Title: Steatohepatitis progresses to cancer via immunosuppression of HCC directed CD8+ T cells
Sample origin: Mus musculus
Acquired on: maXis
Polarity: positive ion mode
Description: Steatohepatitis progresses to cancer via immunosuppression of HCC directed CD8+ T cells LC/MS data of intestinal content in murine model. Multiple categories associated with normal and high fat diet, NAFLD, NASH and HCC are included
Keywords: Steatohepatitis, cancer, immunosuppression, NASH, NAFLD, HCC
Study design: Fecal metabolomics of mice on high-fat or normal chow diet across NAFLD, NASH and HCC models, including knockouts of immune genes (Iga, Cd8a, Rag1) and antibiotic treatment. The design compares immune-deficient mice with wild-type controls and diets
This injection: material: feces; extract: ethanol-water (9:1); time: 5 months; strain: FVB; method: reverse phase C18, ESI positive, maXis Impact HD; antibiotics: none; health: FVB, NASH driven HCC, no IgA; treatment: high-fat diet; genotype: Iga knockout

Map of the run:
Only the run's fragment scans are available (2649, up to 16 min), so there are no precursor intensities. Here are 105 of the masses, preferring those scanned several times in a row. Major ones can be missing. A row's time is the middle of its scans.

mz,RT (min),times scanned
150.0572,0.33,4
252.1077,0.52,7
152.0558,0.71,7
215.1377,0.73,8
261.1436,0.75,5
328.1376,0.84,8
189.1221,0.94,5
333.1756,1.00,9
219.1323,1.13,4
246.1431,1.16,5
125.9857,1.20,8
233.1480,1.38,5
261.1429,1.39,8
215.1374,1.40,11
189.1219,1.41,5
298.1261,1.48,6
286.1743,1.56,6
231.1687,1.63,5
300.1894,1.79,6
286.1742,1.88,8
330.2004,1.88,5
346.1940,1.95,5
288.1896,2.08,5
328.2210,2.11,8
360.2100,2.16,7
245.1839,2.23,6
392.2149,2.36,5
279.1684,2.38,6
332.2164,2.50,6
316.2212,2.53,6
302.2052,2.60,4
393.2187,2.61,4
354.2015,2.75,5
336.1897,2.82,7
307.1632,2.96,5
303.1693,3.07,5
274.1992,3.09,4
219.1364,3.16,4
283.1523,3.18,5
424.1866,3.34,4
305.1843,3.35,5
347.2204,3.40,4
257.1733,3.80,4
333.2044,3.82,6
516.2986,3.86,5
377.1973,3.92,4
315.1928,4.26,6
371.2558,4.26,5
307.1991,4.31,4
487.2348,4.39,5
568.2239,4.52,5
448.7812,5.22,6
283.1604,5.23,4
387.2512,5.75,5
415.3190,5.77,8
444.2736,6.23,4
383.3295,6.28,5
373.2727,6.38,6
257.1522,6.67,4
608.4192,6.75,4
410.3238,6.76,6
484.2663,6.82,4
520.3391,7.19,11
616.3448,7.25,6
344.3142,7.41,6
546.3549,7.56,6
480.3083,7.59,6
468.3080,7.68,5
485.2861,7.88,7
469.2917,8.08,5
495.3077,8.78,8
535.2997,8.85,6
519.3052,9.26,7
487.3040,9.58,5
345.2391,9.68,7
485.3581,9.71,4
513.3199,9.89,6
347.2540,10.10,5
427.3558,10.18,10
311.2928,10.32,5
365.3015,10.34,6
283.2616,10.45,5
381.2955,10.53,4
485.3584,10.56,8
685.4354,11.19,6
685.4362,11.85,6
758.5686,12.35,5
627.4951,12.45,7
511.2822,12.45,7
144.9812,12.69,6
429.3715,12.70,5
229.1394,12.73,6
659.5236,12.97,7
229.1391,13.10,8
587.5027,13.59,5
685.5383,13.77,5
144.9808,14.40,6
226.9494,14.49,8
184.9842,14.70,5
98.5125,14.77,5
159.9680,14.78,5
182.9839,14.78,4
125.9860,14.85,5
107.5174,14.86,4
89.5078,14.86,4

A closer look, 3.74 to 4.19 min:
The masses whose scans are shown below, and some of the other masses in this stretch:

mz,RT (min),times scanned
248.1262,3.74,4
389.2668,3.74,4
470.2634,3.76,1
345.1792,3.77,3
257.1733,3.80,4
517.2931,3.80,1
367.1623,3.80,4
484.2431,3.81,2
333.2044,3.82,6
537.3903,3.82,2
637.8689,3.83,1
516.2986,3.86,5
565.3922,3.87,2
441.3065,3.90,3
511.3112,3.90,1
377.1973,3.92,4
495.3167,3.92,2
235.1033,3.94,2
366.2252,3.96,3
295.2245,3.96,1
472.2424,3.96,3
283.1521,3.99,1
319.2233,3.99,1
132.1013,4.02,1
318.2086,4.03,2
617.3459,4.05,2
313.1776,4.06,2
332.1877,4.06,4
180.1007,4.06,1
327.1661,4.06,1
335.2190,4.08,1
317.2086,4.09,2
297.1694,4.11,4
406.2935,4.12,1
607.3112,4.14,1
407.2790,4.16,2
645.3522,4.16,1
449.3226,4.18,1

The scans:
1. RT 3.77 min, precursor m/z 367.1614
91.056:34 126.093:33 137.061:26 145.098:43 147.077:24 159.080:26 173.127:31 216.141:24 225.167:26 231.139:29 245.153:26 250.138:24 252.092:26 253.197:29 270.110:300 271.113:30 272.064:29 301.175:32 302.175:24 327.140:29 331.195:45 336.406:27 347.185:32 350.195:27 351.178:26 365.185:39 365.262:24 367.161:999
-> Likely formula C19H24N2O4 ([M+Na]+, ion C19H24N2NaO4+). A better scan would help confirm this. (p = 0.74).
Peak assignments: 367.161 C19H24N2NaO4+ precursor; 302.175 C18H24NO3+; 245.153 C16H21O2+; 231.139 C15H19O2+; 159.080 C11H11O+

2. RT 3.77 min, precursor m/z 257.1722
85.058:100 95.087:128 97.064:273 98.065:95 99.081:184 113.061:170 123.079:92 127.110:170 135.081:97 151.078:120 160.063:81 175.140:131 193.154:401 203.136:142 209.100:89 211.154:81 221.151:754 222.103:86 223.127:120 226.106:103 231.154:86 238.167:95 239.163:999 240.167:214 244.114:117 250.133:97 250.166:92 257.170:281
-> Tentative composition C14H25O4+. (p = 0.60).
Peak assignments: 239.163 C14H23O3+; 221.151 C14H21O2+; 135.081 C9H11O+; 127.110 C8H15O+; 123.079 C8H11O+; 113.061 C6H9O2+; 99.081 C6H11O+; 97.064 C6H9O+; 95.087 C7H11+

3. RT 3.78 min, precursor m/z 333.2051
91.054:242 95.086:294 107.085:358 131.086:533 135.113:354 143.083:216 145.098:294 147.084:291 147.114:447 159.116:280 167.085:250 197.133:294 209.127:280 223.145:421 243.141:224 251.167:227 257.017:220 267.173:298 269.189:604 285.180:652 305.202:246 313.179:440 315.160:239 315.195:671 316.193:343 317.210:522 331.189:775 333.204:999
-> Likely formula C20H28O4 ([M+H]+, ion C20H29O4+).

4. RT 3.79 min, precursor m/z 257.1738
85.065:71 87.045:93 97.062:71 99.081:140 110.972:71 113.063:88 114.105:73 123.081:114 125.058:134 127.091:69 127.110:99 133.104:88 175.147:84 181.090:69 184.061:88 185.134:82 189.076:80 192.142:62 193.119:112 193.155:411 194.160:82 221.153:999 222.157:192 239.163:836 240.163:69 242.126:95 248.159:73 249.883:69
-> Likely formula C14H24O4 ([M+H]+, ion C14H25O4+). (p = 0.83).
Peak assignments: 239.163 C14H23O3+; 221.153 C14H21O2+; 193.119 C12H17O2+; 175.147 C13H19+; 127.110 C8H15O+; 125.058 C7H9O2+; 123.081 C8H11O+; 99.081 C6H11O+; 97.062 C6H9O+; 87.045 C4H7O2+; 85.065 C5H9O+

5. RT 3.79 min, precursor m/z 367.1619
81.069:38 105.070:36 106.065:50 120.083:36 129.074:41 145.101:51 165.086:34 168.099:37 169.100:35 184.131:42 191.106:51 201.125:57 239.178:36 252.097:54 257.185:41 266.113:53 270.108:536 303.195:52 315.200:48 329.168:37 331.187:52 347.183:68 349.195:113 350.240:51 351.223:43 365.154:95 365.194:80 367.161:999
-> Likely formula C19H24N2O4 ([M+Na]+, ion C19H24N2NaO4+). A better scan would help confirm this. (p = 0.71).
Peak assignments: 367.161 C19H24N2NaO4+ precursor; 270.108 C14H17NNaO3+; 252.097 C14H15NNaO2+; 191.106 C12H15O2+; 145.101 C11H13+; 106.065 C7H8N+; 105.070 C8H9+

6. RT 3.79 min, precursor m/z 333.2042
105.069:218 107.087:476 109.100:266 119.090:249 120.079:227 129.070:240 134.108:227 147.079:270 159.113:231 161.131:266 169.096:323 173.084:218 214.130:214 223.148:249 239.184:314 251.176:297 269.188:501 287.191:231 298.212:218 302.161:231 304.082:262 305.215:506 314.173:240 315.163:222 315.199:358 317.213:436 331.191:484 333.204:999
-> Likely formula C20H28O4 ([M+H]+, ion C20H29O4+).

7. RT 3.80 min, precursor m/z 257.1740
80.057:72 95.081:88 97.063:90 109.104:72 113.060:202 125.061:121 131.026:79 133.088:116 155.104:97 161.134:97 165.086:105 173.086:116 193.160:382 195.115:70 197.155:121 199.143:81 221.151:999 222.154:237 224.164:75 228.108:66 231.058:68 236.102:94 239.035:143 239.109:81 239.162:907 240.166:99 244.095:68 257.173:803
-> Tentative composition C14H25O4+. A better scan would help confirm this. (p = 0.80).
Peak assignments: 257.173 C14H25O4+ precursor; 239.162 C14H23O3+; 221.151 C14H21O2+; 193.160 C13H21O+; 113.060 C6H9O2+; 97.063 C6H9O+

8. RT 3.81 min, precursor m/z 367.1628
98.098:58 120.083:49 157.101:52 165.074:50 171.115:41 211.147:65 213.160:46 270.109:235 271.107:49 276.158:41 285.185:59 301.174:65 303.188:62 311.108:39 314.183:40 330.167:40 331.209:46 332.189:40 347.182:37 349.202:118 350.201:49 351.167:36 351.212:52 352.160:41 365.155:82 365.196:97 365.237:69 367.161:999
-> Tentative composition C19H24N2NaO4+. A better scan would help confirm this.

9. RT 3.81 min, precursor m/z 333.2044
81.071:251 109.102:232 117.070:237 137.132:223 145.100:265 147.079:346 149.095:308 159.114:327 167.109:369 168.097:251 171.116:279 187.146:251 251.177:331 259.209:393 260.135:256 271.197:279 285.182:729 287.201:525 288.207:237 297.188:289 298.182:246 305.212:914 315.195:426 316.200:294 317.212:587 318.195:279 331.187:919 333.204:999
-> Ion formula C20H29O4+; adduct and structure open. (p = 0.98).
Peak assignments: 333.204 C20H29O4+ precursor; 315.195 C20H27O3+; 305.212 C19H29O3+; 287.201 C19H27O2+; 285.182 C19H25O2+; 251.177 C19H23+; 187.146 C14H19+; 171.116 C13H15+; 149.095 C10H13O+; 147.079 C10H11O+; 145.100 C11H13+; 137.132 C10H17+; 117.070 C9H9+; 109.102 C8H13+; 81.071 C6H9+

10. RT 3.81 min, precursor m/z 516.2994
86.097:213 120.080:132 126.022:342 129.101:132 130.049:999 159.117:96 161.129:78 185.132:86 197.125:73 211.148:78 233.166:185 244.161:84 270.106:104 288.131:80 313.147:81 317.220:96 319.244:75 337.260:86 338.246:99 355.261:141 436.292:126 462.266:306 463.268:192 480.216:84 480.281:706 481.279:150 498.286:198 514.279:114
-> Tentative composition C26H46NO7S+. (p = 0.83). Class: Steroids and steroid derivatives.
Peak assignments: 498.286 C26H44NO6S+; 480.281 C26H42NO5S+; 463.268 C23H43O7S+; 462.266 C26H40NO4S+; 313.147 C16H25O4S+; 185.132 C14H17+; 159.117 C12H15+; 130.049 C5H8NO3+; 126.022 C2H8NO3S+; 120.080 C8H10N+; 86.097 C5H12N+

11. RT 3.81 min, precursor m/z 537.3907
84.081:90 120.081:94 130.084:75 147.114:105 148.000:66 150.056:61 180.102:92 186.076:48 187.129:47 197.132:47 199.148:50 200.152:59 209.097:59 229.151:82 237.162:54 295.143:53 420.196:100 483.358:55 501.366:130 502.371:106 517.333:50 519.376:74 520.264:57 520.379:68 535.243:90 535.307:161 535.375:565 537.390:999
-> Ion formula C30H53N2O6+; adduct and structure open. A better scan would help confirm this. (p = 0.97).
Peak assignments: 537.390 C30H53N2O6+ precursor; 519.376 C30H51N2O5+; 501.366 C30H49N2O4+; 483.358 C30H47N2O3+; 295.143 C18H19N2O2+; 237.162 C18H21+; 209.097 C15H13O+; 199.148 C15H19+; 197.132 C15H17+; 186.076 C8H12NO4+; 180.102 C10H14NO2+; 150.056 C8H8NO2+; 147.114 C6H15N2O2+; 130.084 C6H12NO2+; 120.081 C8H10N+; 84.081 C5H10N+
Possible structures for C30H52N2O6 [M+H]+ (probability): 5% Lys-CA, CC(CCC(=O)NC(CCCCN)C(=O)O)C1CCC2C3C(O)CC4CC(O)CCC4(C)C3CC(O)C12C; 3% CC(CCC(=O)NCCCCC(N)C(=O)O)C1CCC2C3C(O)C(O)C4CC(O)CCC4(C)C3CCC12C (in silico); 3% CC(CCC(=O)NC(CCCCN)C(=O)O)C1CCC2C3CCC4CC(O)CCC4(C)C3C(O)C(O)C12C (in silico); 89% other

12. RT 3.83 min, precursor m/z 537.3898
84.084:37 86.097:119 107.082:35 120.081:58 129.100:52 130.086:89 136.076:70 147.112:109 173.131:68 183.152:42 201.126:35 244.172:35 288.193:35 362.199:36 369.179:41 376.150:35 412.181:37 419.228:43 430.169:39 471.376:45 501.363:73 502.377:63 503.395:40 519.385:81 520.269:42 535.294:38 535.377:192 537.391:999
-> Likely formula C30H52N2O6 ([M+H]+, ion C30H53N2O6+). A better scan would help confirm this. (p = 0.82).
Peak assignments: 537.391 C30H53N2O6+ precursor; 501.363 C30H49N2O4+; 471.376 C26H51N2O5+; 288.193 C18H26NO2+; 201.126 C14H17O+; 173.131 C13H17+; 147.112 C6H15N2O2+; 136.076 C8H10NO+; 130.086 C6H12NO2+; 120.081 C8H10N+; 107.082 C3H11N2O2+; 86.097 C5H12N+
Possible structures for C30H52N2O6 [M+H]+ (probability): 4% CC(CCC(=O)NC(CCCCN)C(=O)O)C1C(O)CC2C3C(O)CC4CC(O)CCC4(C)C3CCC21C (in silico); 4% Lys-bMCA, CC(CCC(=O)NC(CCCCN)C(=O)O)C1CCC2C3C(O)C(O)C4CC(O)CCC4(C)C3CCC12C (in silico); 4% Lys-CA, CC(CCC(=O)NC(CCCCN)C(=O)O)C1CCC2C3C(O)CC4CC(O)CCC4(C)C3CC(O)C12C; 88% other

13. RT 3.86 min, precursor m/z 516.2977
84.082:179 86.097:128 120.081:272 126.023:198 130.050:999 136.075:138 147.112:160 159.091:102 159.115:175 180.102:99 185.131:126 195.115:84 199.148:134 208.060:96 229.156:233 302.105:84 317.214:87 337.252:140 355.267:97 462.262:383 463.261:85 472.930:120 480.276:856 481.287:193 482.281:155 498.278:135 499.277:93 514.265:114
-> Tentative composition C26H46NO7S+. (p = 0.87). Class: Steroids and steroid derivatives.
Peak assignments: 480.276 C26H42NO5S+; 462.262 C26H40NO4S+; 355.267 C21H39O2S+; 317.214 C17H33O3S+; 302.105 C13H20NO5S+; 229.156 C16H21O+; 208.060 C10H10NO4+; 195.115 C15H15+; 185.131 C14H17+; 159.115 C12H15+; 136.075 C8H10NO+; 130.050 C5H8NO3+; 126.023 C2H8NO3S+; 120.081 C8H10N+; 86.097 C5H12N+

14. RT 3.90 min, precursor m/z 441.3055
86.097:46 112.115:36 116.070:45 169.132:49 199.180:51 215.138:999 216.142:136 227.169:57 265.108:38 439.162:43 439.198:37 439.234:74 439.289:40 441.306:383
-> Likely formula C22H40N4O5 ([M+H]+, ion C22H41N4O5+). (p = 0.93). Class: Polypeptides.
Peak assignments: 441.306 C22H41N4O5+ precursor; 215.138 C10H19N2O3+; 199.180 C11H23N2O+; 169.132 C9H17N2O+; 116.070 C5H10NO2+; 86.097 C5H12N+
Possible structures for C22H40N4O5 [M+H]+ (probability): 5% CC(C)CC(N)C(=O)NC(CC(C)C)C(=O)N1CCCC1C(=O)NC(C(=O)O)C(C)C (in silico); 3% CCC(C)C(NC(=O)C(N)CC(C)C)C(=O)N1CCCC1C(=O)NC(C(=O)O)C(C)C (in silico); 3% CCC(C)C(N)C(=O)NC(CC(C)C)C(=O)N1CCCC1C(=O)NC(C(=O)O)C(C)C (in silico); 89% other

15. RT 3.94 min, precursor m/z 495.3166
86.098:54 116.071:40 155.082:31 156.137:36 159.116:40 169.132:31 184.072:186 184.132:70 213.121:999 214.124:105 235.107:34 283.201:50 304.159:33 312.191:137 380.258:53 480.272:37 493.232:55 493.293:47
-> Tentative composition C25H43N4O6+. (p = 0.67).
Peak assignments: 312.191 C15H26N3O4+; 283.201 C15H27N2O3+; 213.121 C10H17N2O3+; 184.132 C10H18NO2+; 116.071 C5H10NO2+

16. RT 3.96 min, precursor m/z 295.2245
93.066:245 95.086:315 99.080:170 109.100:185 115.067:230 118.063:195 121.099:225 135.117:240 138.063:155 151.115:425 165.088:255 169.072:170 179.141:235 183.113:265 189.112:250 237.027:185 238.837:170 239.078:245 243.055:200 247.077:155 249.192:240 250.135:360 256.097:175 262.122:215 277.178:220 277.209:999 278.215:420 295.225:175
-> Tentative composition C18H31O3+. Much of the strong signal is not assigned to this ion.

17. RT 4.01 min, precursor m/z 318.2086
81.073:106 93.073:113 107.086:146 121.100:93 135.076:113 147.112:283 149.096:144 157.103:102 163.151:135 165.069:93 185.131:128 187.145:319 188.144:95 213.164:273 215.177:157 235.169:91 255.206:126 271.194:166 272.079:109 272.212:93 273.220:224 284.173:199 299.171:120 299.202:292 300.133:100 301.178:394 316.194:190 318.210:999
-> Tentative composition C16H32NO3S+. This spectrum alone may not be enough to confirm it.

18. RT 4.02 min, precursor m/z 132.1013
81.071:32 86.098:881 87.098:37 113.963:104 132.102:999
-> [M+H]+ of C6H13NO2; a weak lead is Leucine, CC(C)CC(N)C(=O)O or something close to it. (p = 0.61). Class: Carboxylic acids and derivatives.
Peak assignments: 132.102 C6H14NO2+ precursor; 86.098 C5H12N+

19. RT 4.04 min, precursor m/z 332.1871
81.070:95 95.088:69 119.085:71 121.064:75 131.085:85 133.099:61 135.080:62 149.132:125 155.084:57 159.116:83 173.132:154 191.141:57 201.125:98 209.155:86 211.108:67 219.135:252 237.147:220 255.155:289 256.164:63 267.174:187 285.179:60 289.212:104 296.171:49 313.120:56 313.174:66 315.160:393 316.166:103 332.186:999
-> Losses from the precursor: NH3 to 315.160. Formula candidates: C16H30NO4S+, score 0.75; C19H26NO4+, score 0.19. Assuming C16H30NO4S+: assigned ions: 315.160 C16H27O4S+, 255.155 C14H23O4+, 237.147 C14H21O3+, 219.135 C14H19O2+, 209.155 C13H21O2+, 201.125 C14H17O+, 191.141 C13H19O+, 173.132 C13H17+, 159.116 C12H15+, 155.084 C12H11+, 149.132 C11H17+, 135.080 C9H11O+, 133.099 C10H13+, 131.085 C10H11+, 121.064 C8H9O+, 119.085 C9H11+, 81.070 C6H9+.

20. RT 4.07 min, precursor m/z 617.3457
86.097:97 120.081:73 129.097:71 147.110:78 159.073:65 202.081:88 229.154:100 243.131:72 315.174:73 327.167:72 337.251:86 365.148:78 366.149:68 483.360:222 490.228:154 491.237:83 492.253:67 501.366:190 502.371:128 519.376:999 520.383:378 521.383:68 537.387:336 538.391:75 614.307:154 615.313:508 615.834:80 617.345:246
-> Likely formula C30H52N2O9S ([M+H]+, ion C30H53N2O9S+). (p = 0.92). Class: Steroids and steroid derivatives. A better scan would help confirm this.
Peak assignments: 617.345 C30H53N2O9S+ precursor; 537.387 C30H53N2O6+; 519.376 C30H51N2O5+; 502.371 C27H52NO7+; 501.366 C27H53N2O4S+; 491.237 C22H39N2O8S+; 243.131 C11H19N2O4+; 229.154 C11H21N2O3+; 120.081 C8H10N+; 86.097 C5H12N+
Possible structures for C30H52N2O9S [M+H]+ (probability): 10% CC(CCC(=O)NC(CCCCN)C(=O)O)C1CCC2C3C(O)CC4CC(OS(=O)(=O)O)CCC4(C)C3CC(O)C12C (in silico); 90% other

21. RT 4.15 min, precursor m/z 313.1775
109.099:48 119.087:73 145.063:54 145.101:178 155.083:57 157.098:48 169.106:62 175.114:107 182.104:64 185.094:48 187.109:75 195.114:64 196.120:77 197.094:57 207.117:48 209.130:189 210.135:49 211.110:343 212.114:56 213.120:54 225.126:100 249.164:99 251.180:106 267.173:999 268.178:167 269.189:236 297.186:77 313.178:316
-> Ion formula C20H25O3+; adduct and structure open. (p = 1.00).
Peak assignments: 313.178 C20H25O3+ precursor; 269.189 C19H25O+; 267.173 C19H23O+; 251.180 C19H23+; 249.164 C19H21+; 225.126 C16H17O+; 211.110 C15H15O+; 209.130 C16H17+; 207.117 C16H15+; 197.094 C14H13O+; 195.114 C15H15+; 187.109 C13H15O+; 185.094 C13H13O+; 155.083 C12H11+; 145.101 C11H13+; 145.063 C10H9O+

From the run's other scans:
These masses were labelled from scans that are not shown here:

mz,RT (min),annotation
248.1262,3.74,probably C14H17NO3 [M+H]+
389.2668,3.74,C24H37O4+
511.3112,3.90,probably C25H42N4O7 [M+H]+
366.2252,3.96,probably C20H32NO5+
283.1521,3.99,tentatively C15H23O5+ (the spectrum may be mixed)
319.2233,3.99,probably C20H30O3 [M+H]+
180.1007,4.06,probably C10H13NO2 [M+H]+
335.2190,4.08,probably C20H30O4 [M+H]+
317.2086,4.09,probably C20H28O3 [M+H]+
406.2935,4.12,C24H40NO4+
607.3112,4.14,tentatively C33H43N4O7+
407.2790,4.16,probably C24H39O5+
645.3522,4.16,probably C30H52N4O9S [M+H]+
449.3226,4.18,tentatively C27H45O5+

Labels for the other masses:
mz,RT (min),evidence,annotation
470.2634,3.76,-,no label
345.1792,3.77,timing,probably [M+H]+ of the molecule that gives 367.1623 (C19H24N2O4)
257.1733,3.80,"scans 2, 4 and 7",probably C14H24O4 [M+H]+
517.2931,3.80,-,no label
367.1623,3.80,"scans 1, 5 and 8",probably C19H24N2O4 [M+Na]+
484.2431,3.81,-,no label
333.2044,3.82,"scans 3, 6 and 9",probably C20H28O4 [M+H]+
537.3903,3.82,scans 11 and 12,probably C30H52N2O6 [M+H]+
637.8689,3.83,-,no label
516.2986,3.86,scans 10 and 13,tentatively C26H46NO7S+
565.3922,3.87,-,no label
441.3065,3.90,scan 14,probably C22H40N4O5 [M+H]+
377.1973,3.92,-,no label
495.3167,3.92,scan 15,tentatively C25H43N4O6+
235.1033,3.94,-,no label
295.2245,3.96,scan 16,tentatively C18H31O3+ (the spectrum may be mixed)
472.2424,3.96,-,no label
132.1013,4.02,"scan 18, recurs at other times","tentatively Leucine or an isomer, C6H13NO2 [M+H]+ (perhaps background, or a peak's tail)"
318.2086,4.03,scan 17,tentatively C16H32NO3S+
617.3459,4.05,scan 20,probably C30H52N2O9S [M+H]+
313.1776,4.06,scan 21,C20H25O3+
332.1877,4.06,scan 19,no label
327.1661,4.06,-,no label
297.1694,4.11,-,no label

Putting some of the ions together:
- At 3.80 min, 2 masses probably come from one molecule, C19H24N2O4: 367.1623 [M+Na]+ and 345.1792 [M+H]+.